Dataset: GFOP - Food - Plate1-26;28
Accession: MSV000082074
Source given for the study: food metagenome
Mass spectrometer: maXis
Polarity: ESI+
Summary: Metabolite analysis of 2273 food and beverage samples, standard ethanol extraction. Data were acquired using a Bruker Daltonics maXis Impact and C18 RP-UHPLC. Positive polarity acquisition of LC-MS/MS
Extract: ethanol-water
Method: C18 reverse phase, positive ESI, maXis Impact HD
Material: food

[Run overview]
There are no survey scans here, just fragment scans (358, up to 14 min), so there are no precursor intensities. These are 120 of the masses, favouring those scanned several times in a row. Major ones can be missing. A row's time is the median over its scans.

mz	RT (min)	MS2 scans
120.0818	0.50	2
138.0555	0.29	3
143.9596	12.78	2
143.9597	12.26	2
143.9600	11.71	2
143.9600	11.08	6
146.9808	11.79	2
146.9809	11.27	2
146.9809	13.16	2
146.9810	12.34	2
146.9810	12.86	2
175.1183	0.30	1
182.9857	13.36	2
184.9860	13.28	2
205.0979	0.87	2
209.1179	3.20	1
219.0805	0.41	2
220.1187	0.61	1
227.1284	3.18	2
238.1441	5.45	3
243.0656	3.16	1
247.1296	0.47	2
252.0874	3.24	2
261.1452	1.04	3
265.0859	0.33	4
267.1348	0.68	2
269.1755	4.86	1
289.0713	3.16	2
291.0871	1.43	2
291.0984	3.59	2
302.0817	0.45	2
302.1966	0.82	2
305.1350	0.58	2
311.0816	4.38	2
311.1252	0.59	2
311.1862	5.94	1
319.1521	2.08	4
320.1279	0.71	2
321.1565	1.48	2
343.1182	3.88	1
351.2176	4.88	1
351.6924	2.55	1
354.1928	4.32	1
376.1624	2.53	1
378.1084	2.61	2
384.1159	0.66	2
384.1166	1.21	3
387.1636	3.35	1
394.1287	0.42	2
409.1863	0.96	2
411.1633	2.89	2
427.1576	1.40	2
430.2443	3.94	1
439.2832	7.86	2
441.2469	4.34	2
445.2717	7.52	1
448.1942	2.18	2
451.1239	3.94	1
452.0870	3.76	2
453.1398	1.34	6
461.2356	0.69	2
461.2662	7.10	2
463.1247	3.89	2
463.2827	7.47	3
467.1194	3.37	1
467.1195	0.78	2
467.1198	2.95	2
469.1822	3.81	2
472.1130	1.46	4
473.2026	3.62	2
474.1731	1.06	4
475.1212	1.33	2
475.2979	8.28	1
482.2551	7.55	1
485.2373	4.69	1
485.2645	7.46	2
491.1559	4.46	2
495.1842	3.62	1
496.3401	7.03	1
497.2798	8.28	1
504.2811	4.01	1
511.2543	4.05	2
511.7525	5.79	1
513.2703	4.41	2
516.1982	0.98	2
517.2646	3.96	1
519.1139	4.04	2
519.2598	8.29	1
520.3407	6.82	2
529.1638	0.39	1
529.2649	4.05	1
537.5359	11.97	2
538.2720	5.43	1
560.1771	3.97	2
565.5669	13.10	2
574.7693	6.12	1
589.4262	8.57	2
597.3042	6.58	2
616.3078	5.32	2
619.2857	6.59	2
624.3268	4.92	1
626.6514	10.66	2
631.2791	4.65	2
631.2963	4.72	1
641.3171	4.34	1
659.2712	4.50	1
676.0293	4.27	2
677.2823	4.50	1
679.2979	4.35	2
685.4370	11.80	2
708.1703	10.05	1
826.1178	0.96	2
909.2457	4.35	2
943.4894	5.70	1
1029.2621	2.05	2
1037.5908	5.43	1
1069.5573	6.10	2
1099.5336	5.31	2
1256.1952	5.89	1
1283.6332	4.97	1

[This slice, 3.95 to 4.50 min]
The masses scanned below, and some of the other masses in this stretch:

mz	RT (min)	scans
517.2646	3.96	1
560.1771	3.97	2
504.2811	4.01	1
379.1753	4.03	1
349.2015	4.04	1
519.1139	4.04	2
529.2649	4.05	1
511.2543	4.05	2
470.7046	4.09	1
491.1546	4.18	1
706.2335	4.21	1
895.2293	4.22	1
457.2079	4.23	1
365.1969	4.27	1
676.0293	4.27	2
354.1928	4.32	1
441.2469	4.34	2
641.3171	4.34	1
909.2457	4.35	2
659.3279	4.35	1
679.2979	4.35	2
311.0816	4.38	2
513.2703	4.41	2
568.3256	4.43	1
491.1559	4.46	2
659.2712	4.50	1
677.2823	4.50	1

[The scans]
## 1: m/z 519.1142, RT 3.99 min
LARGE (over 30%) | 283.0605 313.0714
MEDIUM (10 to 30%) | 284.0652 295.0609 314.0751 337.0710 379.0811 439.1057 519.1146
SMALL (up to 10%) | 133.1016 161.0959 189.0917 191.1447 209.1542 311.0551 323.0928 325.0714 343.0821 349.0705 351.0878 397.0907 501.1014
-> Likely formula C24H22O13 ([M+H]+, ion C24H23O13+).
Fragment ions:
- 133.1016 C10H13+
- 161.0959 C11H13O+
- 189.0917 C12H13O2+
- 283.0605 C16H11O5+
- 295.0609 C17H11O5+
- 311.0551 C17H11O6+
- 313.0714 C17H13O6+
- 323.0928 C19H15O5+ (C5H8O8 lost)
- 325.0714 C18H13O6+ (C6H10O7 lost)
- 337.0710 C19H13O6+ (C5H10O7 lost)
- 343.0821 C18H15O7+ (C6H8O6 lost)
- 349.0705 C20H13O6+ (C4H10O7 lost)
- 351.0878 C20H15O6+ (C4H8O7 lost)
- 379.0811 C21H15O7+ (C3H8O6 lost)
- 439.1057 C23H19O9+ (CH4O4 lost)
- 519.1146 precursor

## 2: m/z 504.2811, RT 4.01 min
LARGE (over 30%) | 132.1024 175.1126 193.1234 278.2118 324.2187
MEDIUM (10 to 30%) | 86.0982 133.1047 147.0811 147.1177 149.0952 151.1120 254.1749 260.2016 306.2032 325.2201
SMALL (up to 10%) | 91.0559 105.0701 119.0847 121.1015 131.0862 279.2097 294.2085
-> Likely formula C24H41NO10 ([M+H]+, ion C24H42NO10+).
Ranked candidates for C24H41NO10 [M+H]+:
- CCC(C)C(NC(=O)CC1CCC(O)C1CC=CCCOC1OC(CO)C(O)C(O)C1O)C(=O)O (0.23)
- not listed (0.77)
Fragment ions:
- 105.0701 C8H9+
- 121.1015 C9H13+
- 131.0862 C10H11+
- 132.1024 C6H14NO2+
- 147.0811 C10H11O+
- 147.1177 C11H15+
- 151.1120 C10H15O+
- 175.1126 C12H15O+
- 193.1234 C12H17O2+
- 254.1749 C14H24NO3+
- 260.2016 C17H26NO+
- 278.2118 C17H28NO2+
- 294.2085 C17H28NO3+
- 324.2187 C18H30NO4+ (C6H12O6 lost)

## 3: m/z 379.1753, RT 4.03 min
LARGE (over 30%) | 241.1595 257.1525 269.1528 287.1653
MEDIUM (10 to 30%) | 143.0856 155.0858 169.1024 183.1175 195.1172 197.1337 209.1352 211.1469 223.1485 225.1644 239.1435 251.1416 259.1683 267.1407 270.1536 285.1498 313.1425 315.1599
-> Likely formula C20H26O7 ([M+H]+, ion C20H27O7+). Class: Prenol lipids.
Fragment ions:
- 143.0856 C11H11+
- 155.0858 C12H11+
- 169.1024 C13H13+
- 183.1175 C14H15+ (C6H12O7 lost)
- 195.1172 C15H15+ (C5H12O7 lost)
- 197.1337 C15H17+ (C5H10O7 lost)
- 223.1485 C17H19+ (C3H8O7 lost)
- 225.1644 C17H21+ (C3H6O7 lost)
- 239.1435 C17H19O+ (C3H8O6 lost)
- 241.1595 C17H21O+ (C3H6O6 lost)
- 285.1498 C18H21O3+ (C2H6O4 lost)
- 287.1653 C18H23O3+ (C2H4O4 lost)
- 315.1599 C19H23O4+ (CH2O2 + H2O lost)

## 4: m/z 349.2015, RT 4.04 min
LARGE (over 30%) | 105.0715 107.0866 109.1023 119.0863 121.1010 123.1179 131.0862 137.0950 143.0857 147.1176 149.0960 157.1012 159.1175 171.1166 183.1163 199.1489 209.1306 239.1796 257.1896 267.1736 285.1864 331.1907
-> Ion formula C20H29O5+; adduct and structure open.
Fragment ions:
- 107.0866 C8H11+
- 109.1023 C8H13+
- 119.0863 C9H11+
- 121.1010 C9H13+
- 123.1179 C9H15+
- 131.0862 C10H11+
- 143.0857 C11H11+
- 147.1176 C11H15+
- 149.0960 C10H13O+
- 157.1012 C12H13+ (C8H16O5 lost)
- 159.1175 C12H15+ (C8H14O5 lost)
- 171.1166 C13H15+ (C7H14O5 lost)
- 199.1489 C15H19+ (C5H10O5 lost)
- 239.1796 C18H23+ (C2H6O5 lost)
- 285.1864 C19H25O2+ (CH2O2 + H2O lost)
- 331.1907 C20H27O4+ (H2O lost)

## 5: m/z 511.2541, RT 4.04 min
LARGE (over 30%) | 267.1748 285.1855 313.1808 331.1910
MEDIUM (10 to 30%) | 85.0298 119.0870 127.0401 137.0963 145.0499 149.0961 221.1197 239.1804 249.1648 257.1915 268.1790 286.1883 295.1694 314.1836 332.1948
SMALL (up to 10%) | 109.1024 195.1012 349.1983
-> Ion formula C26H39O10+; adduct and structure open.
Fragment ions:
- 109.1024 C8H13+
- 119.0870 C9H11+
- 127.0401 C6H7O3+
- 137.0963 C9H13O+
- 145.0499 C6H9O4+
- 149.0961 C10H13O+
- 239.1804 C18H23+
- 249.1648 C19H21+
- 257.1915 C18H25O+
- 267.1748 C19H23O+
- 285.1855 C19H25O2+
- 313.1808 C20H25O3+ (C6H14O7 lost)
- 331.1910 C20H27O4+ (C6H12O6 lost)

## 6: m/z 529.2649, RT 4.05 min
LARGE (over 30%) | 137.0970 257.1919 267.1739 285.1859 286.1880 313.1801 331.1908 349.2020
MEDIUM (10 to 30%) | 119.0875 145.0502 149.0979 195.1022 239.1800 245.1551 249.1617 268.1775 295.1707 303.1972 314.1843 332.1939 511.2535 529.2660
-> Ion formula C26H41O11+; adduct and structure open.
Fragment ions:
- 137.0970 C9H13O+
- 145.0502 C6H9O4+
- 195.1022 C11H15O3+
- 239.1800 C18H23+
- 245.1551 C16H21O2+
- 257.1919 C18H25O+
- 285.1859 C19H25O2+
- 303.1972 C19H27O3+
- 331.1908 C20H27O4+ (C6H14O7 lost)
- 349.2020 C20H29O5+ (C6H12O6 lost)
- 511.2535 C26H39O10+ (H2O lost)
- 529.2660 precursor

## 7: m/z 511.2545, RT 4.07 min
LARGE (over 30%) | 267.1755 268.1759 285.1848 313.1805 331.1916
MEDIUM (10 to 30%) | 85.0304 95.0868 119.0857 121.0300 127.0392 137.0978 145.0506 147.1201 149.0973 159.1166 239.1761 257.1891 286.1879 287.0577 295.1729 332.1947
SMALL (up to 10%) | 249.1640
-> Ion formula C26H39O10+; adduct and structure open. This ion alone may not settle the call.
Fragment ions:
- 95.0868 C7H11+
- 119.0857 C9H11+
- 127.0392 C6H7O3+
- 145.0506 C6H9O4+
- 149.0973 C10H13O+
- 159.1166 C12H15+
- 249.1640 C19H21+
- 267.1755 C19H23O+
- 285.1848 C19H25O2+
- 313.1805 C20H25O3+ (C6H14O7 lost)
- 331.1916 C20H27O4+ (C6H12O6 lost)

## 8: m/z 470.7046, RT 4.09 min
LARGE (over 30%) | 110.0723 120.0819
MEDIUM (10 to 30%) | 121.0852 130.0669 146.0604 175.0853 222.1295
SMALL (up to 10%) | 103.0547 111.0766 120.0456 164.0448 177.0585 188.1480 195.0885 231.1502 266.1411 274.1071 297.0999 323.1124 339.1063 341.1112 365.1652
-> Small ions: 120.0819 C8H10N+, 103.0547 C8H7+. Often a marker: 120.0819 (phenylalanine immonium); isomers are possible.

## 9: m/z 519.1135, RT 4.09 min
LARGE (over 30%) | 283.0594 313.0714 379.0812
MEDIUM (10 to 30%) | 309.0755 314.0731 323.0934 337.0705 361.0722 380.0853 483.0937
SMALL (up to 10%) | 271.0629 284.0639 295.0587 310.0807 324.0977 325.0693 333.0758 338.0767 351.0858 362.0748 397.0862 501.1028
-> Likely formula C24H22O13 ([M+H]+, ion C24H23O13+).
Ranked candidates for C24H22O13 [M+H]+:
- O=C(O)CC(=O)OCC1OC(c2c(O)cc(O)c3c(=O)cc(-c4ccc(O)cc4)oc23)C(O)C(O)C1O (0.11)
- O=C(O)CC(=O)OCC1OC(c2c(O)cc3oc(-c4ccc(O)cc4)cc(=O)c3c2O)C(O)C(O)C1O (in silico) (0.09)
- not listed (0.80)
Fragment ions:
- 309.0755 C18H13O5+
- 313.0714 C17H13O6+
- 323.0934 C19H15O5+ (C5H8O8 lost)
- 333.0758 C20H13O5+ (C4H10O8 lost)
- 337.0705 C19H13O6+ (C5H10O7 lost)
- 361.0722 C21H13O6+
- 379.0812 C21H15O7+ (C3H8O6 lost)
- 483.0937 C24H19O11+ (2 H2O lost)

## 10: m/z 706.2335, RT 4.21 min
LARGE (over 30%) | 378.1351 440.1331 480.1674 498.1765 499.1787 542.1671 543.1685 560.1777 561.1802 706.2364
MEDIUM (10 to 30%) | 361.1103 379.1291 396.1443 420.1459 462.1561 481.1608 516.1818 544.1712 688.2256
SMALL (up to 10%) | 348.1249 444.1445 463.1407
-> Tentative composition C33H40NO16+.
Fragment ions:
- 348.1249 C21H18NO4+
- 361.1103 C22H17O5+
- 378.1351 C22H20NO5+
- 379.1291 C18H21NO8+•
- 396.1443 C22H22NO6+
- 420.1459 C24H22NO6+
- 440.1331 C20H24O11+•
- 462.1561 C26H24NO7+
- 463.1407 C26H23O8+
- 480.1674 C26H26NO8+
- 481.1608 C22H27NO11+•
- 498.1765 C26H28NO9+
- 516.1818 C30H28O8+•
- 542.1671 C27H28NO11+ (C6H12O5 lost)
- 560.1777 C27H30NO12+ (C6H10O4 lost)
- 688.2256 C33H38NO15+ (H2O lost)
- 706.2364 precursor

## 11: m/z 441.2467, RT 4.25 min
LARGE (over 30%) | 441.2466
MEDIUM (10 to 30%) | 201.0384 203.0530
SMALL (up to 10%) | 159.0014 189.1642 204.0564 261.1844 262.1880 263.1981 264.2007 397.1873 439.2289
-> Likely formula C21H38O8 ([M+Na]+, ion C21H38NaO8+).
Fragment ions:
- 189.1642 C14H21+
- 201.0384 C6H10NaO6+
- 203.0530 C6H12NaO6+
- 261.1844 C15H26NaO2+ (C6H12O6 lost)
- 263.1981 C15H28NaO2+ (C6H10O6 lost)
- 441.2466 precursor

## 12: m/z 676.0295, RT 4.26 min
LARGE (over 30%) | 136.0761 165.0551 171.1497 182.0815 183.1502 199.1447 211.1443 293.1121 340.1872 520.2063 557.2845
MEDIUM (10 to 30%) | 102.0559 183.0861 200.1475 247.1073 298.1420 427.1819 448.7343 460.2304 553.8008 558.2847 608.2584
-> Small ions: 102.0559 C4H8NO2+.

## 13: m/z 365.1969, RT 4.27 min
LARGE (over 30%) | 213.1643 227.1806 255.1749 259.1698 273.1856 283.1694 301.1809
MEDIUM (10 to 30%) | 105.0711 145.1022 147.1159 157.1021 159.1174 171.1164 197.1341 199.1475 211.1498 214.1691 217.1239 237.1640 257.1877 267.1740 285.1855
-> Likely formula C20H28O6 ([M+H]+, ion C20H29O6+).
Ranked candidates for C20H28O6 [M+H]+:
- C=C1CC23CC1(O)CCC2C1(C)CC(O)CC(C)(C(=O)O)C1C3C(=O)O (0.06)
- CC1=CC2OC(=O)CC3C(C)(CC(=O)O)C(C(C)(C)C(=O)O)CCC23C1 (0.04)
- Penioxalicin, C=C1CC2OC(=O)C(C)C2C(C)(CC(=O)O)C1CCC(C)=C(C)C(=O)O (0.04)
- Gibberellin A123, C=C1CC23CC1(O)C(O)CC2C1(C)CCCC(C)(C(=O)O)C1C3C(=O)O (0.03)
- not listed (0.83)
Fragment ions:
- 105.0711 C8H9+
- 145.1022 C11H13+
- 157.1021 C12H13+
- 159.1174 C12H15+
- 197.1341 C15H17+ (C5H12O6 lost)
- 211.1498 C16H19+ (C4H10O6 lost)
- 213.1643 C16H21+ (C4H8O6 lost)
- 217.1239 C14H17O2+ (C6H12O4 lost)
- 227.1806 C17H23+ (C3H6O6 lost)
- 237.1640 C18H21+
- 255.1749 C18H23O+ (C2H6O5 lost)
- 259.1698 C17H23O2+ (C3H6O4 lost)
- 273.1856 C18H25O2+ (C2H4O4 lost)
- 283.1694 C19H23O2+
- 285.1855 C19H25O2+ (CH4O4 lost)
- 301.1809 C19H25O3+ (CH2O2 + H2O lost)

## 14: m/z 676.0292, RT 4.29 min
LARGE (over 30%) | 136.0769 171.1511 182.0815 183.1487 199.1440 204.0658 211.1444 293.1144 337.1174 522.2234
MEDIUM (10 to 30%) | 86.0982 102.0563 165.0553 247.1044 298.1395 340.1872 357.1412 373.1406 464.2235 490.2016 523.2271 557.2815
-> Small ions: 136.0769 C8H10NO+. Often a marker: 136.0769 (tyrosine immonium); isomers are possible.

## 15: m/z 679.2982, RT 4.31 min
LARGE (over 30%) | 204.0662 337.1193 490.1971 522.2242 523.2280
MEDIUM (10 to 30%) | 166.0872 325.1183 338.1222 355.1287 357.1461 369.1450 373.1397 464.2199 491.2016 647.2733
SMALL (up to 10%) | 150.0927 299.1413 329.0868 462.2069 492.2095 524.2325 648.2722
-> Tentatively Hv-NCC-1, COC(=O)C1C(=O)c2c([nH]c(Cc3[nH]c(C=O)c(C)c3CCO)c2C)C1c1[nH]c(CC2NC(=O)C(C(O)CO)=C2C)c(C)c1CCC(=O)O (C35H42N4O10, [M+H]+). Class: Tetrapyrroles and derivatives.
Ranked candidates for C35H42N4O10 [M+H]+:
- Hv-NCC-1, COC(=O)C1C(=O)c2c([nH]c(Cc3[nH]c(C=O)c(C)c3CCO)c2C)C1c1[nH]c(CC2NC(=O)C(C(O)CO)=C2C)c(C)c1CCC(=O)O (0.66)
- not listed (0.34)
Fragment ions:
- 150.0927 C9H12NO+
- 166.0872 C9H12NO2+
- 204.0662 C11H10NO3+
- 299.1413 C17H19N2O3+
- 325.1183 C18H17N2O4+
- 337.1193 C19H17N2O4+
- 355.1287 C19H19N2O5+
- 357.1461 C19H21N2O5+
- 369.1450 C20H21N2O5+
- 373.1397 C19H21N2O6+
- 464.2199 C26H30N3O5+
- 522.2242 C28H32N3O7+ (C7H11NO3 lost)
- 647.2733 C34H39N4O9+ (CH4O lost)

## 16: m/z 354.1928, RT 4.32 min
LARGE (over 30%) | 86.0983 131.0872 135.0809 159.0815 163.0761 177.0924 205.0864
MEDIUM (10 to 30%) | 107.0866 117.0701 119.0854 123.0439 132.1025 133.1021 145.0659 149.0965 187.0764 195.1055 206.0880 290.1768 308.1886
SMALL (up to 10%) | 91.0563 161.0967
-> Likely formula C18H27NO6 ([M+H]+, ion C18H28NO6+).
Fragment ions:
- 107.0866 C8H11+
- 117.0701 C9H9+
- 119.0854 C9H11+
- 123.0439 C7H7O2+
- 132.1025 C6H14NO2+
- 133.1021 C10H13+
- 135.0809 C9H11O+
- 145.0659 C10H9O+
- 149.0965 C10H13O+
- 159.0815 C11H11O+ (C7H17NO5 lost)
- 161.0967 C11H13O+ (C7H15NO5 lost)
- 163.0761 C10H11O2+ (C8H17NO4 lost)
- 177.0924 C11H13O2+ (C7H15NO4 lost)
- 187.0764 C12H11O2+
- 205.0864 C12H13O3+ (C6H15NO3 lost)
- 290.1768 C17H24NO3+ (CH2O2 + H2O lost)
- 308.1886 C17H26NO4+ (CH2O2 lost)

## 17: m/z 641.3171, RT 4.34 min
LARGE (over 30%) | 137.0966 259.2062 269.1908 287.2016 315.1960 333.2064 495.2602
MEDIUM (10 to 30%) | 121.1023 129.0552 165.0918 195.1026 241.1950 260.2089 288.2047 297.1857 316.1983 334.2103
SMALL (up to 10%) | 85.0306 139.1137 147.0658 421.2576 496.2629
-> Tentative composition C32H49O13+.
Fragment ions:
- 121.1023 C9H13+
- 129.0552 C6H9O3+
- 137.0966 C9H13O+
- 147.0658 C6H11O4+
- 165.0918 C10H13O2+
- 195.1026 C11H15O3+
- 241.1950 C18H25+
- 259.2062 C18H27O+
- 269.1908 C19H25O+
- 287.2016 C19H27O2+
- 297.1857 C20H25O2+
- 315.1960 C20H27O3+
- 333.2064 C20H29O4+
- 495.2602 C26H39O9+ (C6H10O4 lost)

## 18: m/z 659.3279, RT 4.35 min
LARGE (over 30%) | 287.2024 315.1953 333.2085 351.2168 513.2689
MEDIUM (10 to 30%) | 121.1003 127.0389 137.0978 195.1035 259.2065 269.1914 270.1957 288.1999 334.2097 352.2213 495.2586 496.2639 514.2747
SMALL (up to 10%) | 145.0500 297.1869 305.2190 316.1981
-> Likely formula C32H50O14 ([M+H]+, ion C32H51O14+).
Fragment ions:
- 127.0389 C6H7O3+
- 145.0500 C6H9O4+
- 195.1035 C11H15O3+
- 259.2065 C18H27O+
- 269.1914 C19H25O+
- 287.2024 C19H27O2+
- 297.1869 C20H25O2+
- 315.1953 C20H27O3+
- 333.2085 C20H29O4+
- 351.2168 C20H31O5+
- 495.2586 C26H39O9+ (C6H12O5 lost)

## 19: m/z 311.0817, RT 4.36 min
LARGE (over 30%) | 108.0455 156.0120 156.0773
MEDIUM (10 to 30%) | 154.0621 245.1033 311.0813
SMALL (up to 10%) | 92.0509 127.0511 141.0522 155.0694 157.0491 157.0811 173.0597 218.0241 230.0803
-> [M+H]+ of C12H14N4O4S, probably Sulfadimethoxine, COc1cc(NS(=O)(=O)c2ccc(N)cc2)nc(OC)n1.
Ranked candidates for C12H14N4O4S [M+H]+:
- Sulfadimethoxine, COc1cc(NS(=O)(=O)c2ccc(N)cc2)nc(OC)n1 (0.79)
- sulphamoprine, COc1cc(OC)nc(NS(=O)(=O)c2ccc(N)cc2)n1 (0.09)
- Sulfadoxine, COc1ncnc(NS(=O)(=O)c2ccc(N)cc2)c1OC (0.05)
- not listed (0.07)
Fragment ions:
- 108.0455 C6H6NO+
- 154.0621 C6H8N3O2+ (C6H7NO2S lost)
- 156.0120 C6H6NO2S+ (C6H9N3O2 lost)
- 156.0773 C6H10N3O2+ (C6H5NO2S lost)
- 218.0241 C6H8N3O4S+ (C6H7N lost)
- 245.1033 C12H13N4O2+ (H2O2S lost)
- 311.0813 precursor

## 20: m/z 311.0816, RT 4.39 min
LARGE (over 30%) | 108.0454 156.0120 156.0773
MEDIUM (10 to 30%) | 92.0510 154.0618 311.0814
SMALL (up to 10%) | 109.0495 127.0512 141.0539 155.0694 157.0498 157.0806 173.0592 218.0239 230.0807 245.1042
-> [M+H]+ of C12H14N4O4S, probably Sulfadimethoxine, COc1cc(NS(=O)(=O)c2ccc(N)cc2)nc(OC)n1. Class: Benzene and substituted derivatives.
Ranked candidates for C12H14N4O4S [M+H]+:
- Sulfadimethoxine, COc1cc(NS(=O)(=O)c2ccc(N)cc2)nc(OC)n1 (0.79)
- sulphamoprine, COc1cc(OC)nc(NS(=O)(=O)c2ccc(N)cc2)n1 (0.09)
- Sulfadoxine, COc1ncnc(NS(=O)(=O)c2ccc(N)cc2)c1OC (0.05)
- not listed (0.07)
Fragment ions:
- 108.0454 C6H6NO+
- 154.0618 C6H8N3O2+ (C6H7NO2S lost)
- 156.0120 C6H6NO2S+ (C6H9N3O2 lost)
- 156.0773 C6H10N3O2+ (C6H5NO2S lost)
- 218.0239 C6H8N3O4S+ (C6H7N lost)
- 245.1042 C12H13N4O2+ (H2O2S lost)
- 311.0814 precursor

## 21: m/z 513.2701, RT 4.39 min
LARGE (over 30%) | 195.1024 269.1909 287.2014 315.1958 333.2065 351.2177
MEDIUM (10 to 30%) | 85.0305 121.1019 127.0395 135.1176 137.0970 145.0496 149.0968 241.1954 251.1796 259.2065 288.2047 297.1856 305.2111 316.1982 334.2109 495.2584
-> Likely formula C26H40O10 ([M+H]+, ion C26H41O10+).
Fragment ions:
- 121.1019 C9H13+
- 127.0395 C6H7O3+
- 135.1176 C10H15+
- 137.0970 C9H13O+
- 145.0496 C6H9O4+
- 149.0968 C10H13O+
- 195.1024 C11H15O3+
- 241.1954 C18H25+
- 251.1796 C19H23+
- 259.2065 C18H27O+
- 269.1909 C19H25O+
- 287.2014 C19H27O2+
- 305.2111 C19H29O3+
- 315.1958 C20H27O3+ (C6H14O7 lost)
- 333.2065 C20H29O4+ (C6H12O6 lost)
- 351.2177 C20H31O5+ (C6H10O5 lost)
- 495.2584 C26H39O9+ (H2O lost)

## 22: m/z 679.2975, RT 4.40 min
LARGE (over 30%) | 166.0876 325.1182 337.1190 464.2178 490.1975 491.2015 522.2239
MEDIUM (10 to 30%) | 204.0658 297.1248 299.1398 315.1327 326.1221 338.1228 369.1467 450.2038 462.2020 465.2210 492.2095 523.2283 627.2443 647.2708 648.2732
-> Tentatively Hv-NCC-1, COC(=O)C1C(=O)c2c([nH]c(Cc3[nH]c(C=O)c(C)c3CCO)c2C)C1c1[nH]c(CC2NC(=O)C(C(O)CO)=C2C)c(C)c1CCC(=O)O (C35H42N4O10, [M+H]+). Class: Tetrapyrroles and derivatives.
Ranked candidates for C35H42N4O10 [M+H]+:
- Hv-NCC-1, COC(=O)C1C(=O)c2c([nH]c(Cc3[nH]c(C=O)c(C)c3CCO)c2C)C1c1[nH]c(CC2NC(=O)C(C(O)CO)=C2C)c(C)c1CCC(=O)O (0.69)
- not listed (0.31)
Fragment ions:
- 166.0876 C9H12NO2+
- 204.0658 C11H10NO3+
- 297.1248 C17H17N2O3+
- 299.1398 C17H19N2O3+
- 325.1182 C18H17N2O4+
- 337.1190 C19H17N2O4+
- 369.1467 C20H21N2O5+
- 450.2038 C25H28N3O5+
- 490.1975 C27H28N3O6+ (C8H15NO4 lost)
- 522.2239 C28H32N3O7+ (C7H11NO3 lost)
- 627.2443 C34H35N4O8+
- 647.2708 C34H39N4O9+ (CH4O lost)

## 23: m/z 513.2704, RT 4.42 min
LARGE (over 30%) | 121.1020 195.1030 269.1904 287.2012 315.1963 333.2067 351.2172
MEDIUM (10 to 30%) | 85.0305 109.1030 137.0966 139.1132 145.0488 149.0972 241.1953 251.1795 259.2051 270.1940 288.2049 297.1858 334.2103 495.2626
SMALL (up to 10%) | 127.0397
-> Likely formula C26H40O10 ([M+H]+, ion C26H41O10+).
Fragment ions:
- 121.1020 C9H13+
- 127.0397 C6H7O3+
- 137.0966 C9H13O+
- 139.1132 C9H15O+
- 149.0972 C10H13O+
- 195.1030 C11H15O3+
- 241.1953 C18H25+
- 251.1795 C19H23+
- 269.1904 C19H25O+
- 287.2012 C19H27O2+
- 315.1963 C20H27O3+ (C6H14O7 lost)
- 333.2067 C20H29O4+ (C6H12O6 lost)
- 351.2172 C20H31O5+ (C6H10O5 lost)
- 495.2626 C26H39O9+ (H2O lost)

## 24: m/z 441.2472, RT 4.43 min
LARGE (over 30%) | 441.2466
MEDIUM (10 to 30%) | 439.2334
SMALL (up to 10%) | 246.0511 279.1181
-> Ion formula C21H38NaO8+; adduct and structure open. A better scan would help confirm this.

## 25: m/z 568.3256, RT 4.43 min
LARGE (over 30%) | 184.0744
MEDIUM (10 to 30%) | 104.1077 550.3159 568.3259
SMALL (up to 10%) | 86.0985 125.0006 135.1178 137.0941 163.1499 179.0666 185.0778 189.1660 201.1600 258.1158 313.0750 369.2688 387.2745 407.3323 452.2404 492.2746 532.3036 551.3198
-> Mass differences fit H2O to 550.3159. Small ions: 104.1077 C5H14NO+. Often a marker: 104.1077 (choline); isomers are possible. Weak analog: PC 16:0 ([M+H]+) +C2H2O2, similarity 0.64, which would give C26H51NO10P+.

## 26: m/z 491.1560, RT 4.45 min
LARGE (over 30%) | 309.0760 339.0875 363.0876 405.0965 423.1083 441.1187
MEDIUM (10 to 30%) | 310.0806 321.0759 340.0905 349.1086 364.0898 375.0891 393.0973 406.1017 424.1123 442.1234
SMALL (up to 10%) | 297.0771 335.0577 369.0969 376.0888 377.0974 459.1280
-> Likely formula C24H26O11 ([M+H]+, ion C24H27O11+).
Fragment ions:
- 297.0771 C17H13O5+ (C7H14O6 lost)
- 309.0760 C18H13O5+ (C6H14O6 lost)
- 339.0875 C19H15O6+ (C5H12O5 lost)
- 349.1086 C21H17O5+
- 363.0876 C21H15O6+
- 369.0969 C20H17O7+ (C4H10O4 lost)
- 375.0891 C22H15O6+
- 393.0973 C22H17O7+
- 405.0965 C23H17O7+
- 423.1083 C23H19O8+
- 441.1187 C23H21O9+

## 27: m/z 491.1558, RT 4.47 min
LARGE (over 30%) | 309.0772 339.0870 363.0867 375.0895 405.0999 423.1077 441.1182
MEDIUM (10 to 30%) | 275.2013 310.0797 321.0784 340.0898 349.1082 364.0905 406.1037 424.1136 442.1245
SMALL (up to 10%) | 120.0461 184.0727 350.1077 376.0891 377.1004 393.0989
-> Likely formula C24H26O11 ([M+H]+, ion C24H27O11+).
Fragment ions:
- 309.0772 C18H13O5+ (C6H14O6 lost)
- 339.0870 C19H15O6+ (C5H12O5 lost)
- 349.1082 C21H17O5+
- 363.0867 C21H15O6+
- 375.0895 C22H15O6+
- 393.0989 C22H17O7+
- 405.0999 C23H17O7+
- 423.1077 C23H19O8+
- 441.1182 C23H21O9+

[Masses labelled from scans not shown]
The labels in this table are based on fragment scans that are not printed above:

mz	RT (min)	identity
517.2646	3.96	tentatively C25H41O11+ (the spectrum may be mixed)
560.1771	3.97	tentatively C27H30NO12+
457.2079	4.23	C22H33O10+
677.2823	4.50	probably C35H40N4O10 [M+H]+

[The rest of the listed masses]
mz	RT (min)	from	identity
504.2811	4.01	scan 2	probably C24H41NO10 [M+H]+
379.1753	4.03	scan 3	probably C20H26O7 [M+H]+
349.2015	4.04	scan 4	C20H29O5+
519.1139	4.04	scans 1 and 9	probably C24H22O13 [M+H]+
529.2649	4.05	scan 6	C26H41O11+
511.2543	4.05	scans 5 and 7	C26H39O10+
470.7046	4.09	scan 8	unknown
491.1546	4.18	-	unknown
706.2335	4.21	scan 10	tentatively C33H40NO16+
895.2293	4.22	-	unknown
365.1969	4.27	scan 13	probably C20H28O6 [M+H]+
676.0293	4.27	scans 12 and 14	unknown
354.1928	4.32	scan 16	probably C18H27NO6 [M+H]+
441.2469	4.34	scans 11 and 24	probably C21H38O8 [M+Na]+
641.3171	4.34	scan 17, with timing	probably [M+H-H2O]+ of the molecule that gives 659.3279 (C32H50O14)
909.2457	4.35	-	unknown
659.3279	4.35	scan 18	probably C32H50O14 [M+H]+
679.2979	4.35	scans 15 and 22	tentatively Hv-NCC-1, C35H42N4O10 [M+H]+
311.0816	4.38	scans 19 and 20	likely Sulfadimethoxine, C12H14N4O4S [M+H]+, often an added standard
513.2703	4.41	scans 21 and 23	probably C26H40O10 [M+H]+
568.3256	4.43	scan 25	unknown
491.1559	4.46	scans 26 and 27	probably C24H26O11 [M+H]+
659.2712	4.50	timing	probably [M+H-H2O]+ of the molecule that gives 677.2823 (C35H40N4O10)

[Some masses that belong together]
- At 4.35 min, 2 masses probably come from one molecule, C32H50O14: 659.3279 [M+H]+ and 641.3171 [M+H-H2O]+.
- At 4.50 min, 2 masses probably come from one molecule, C35H40N4O10: 677.2823 [M+H]+ and 659.2712 [M+H-H2O]+.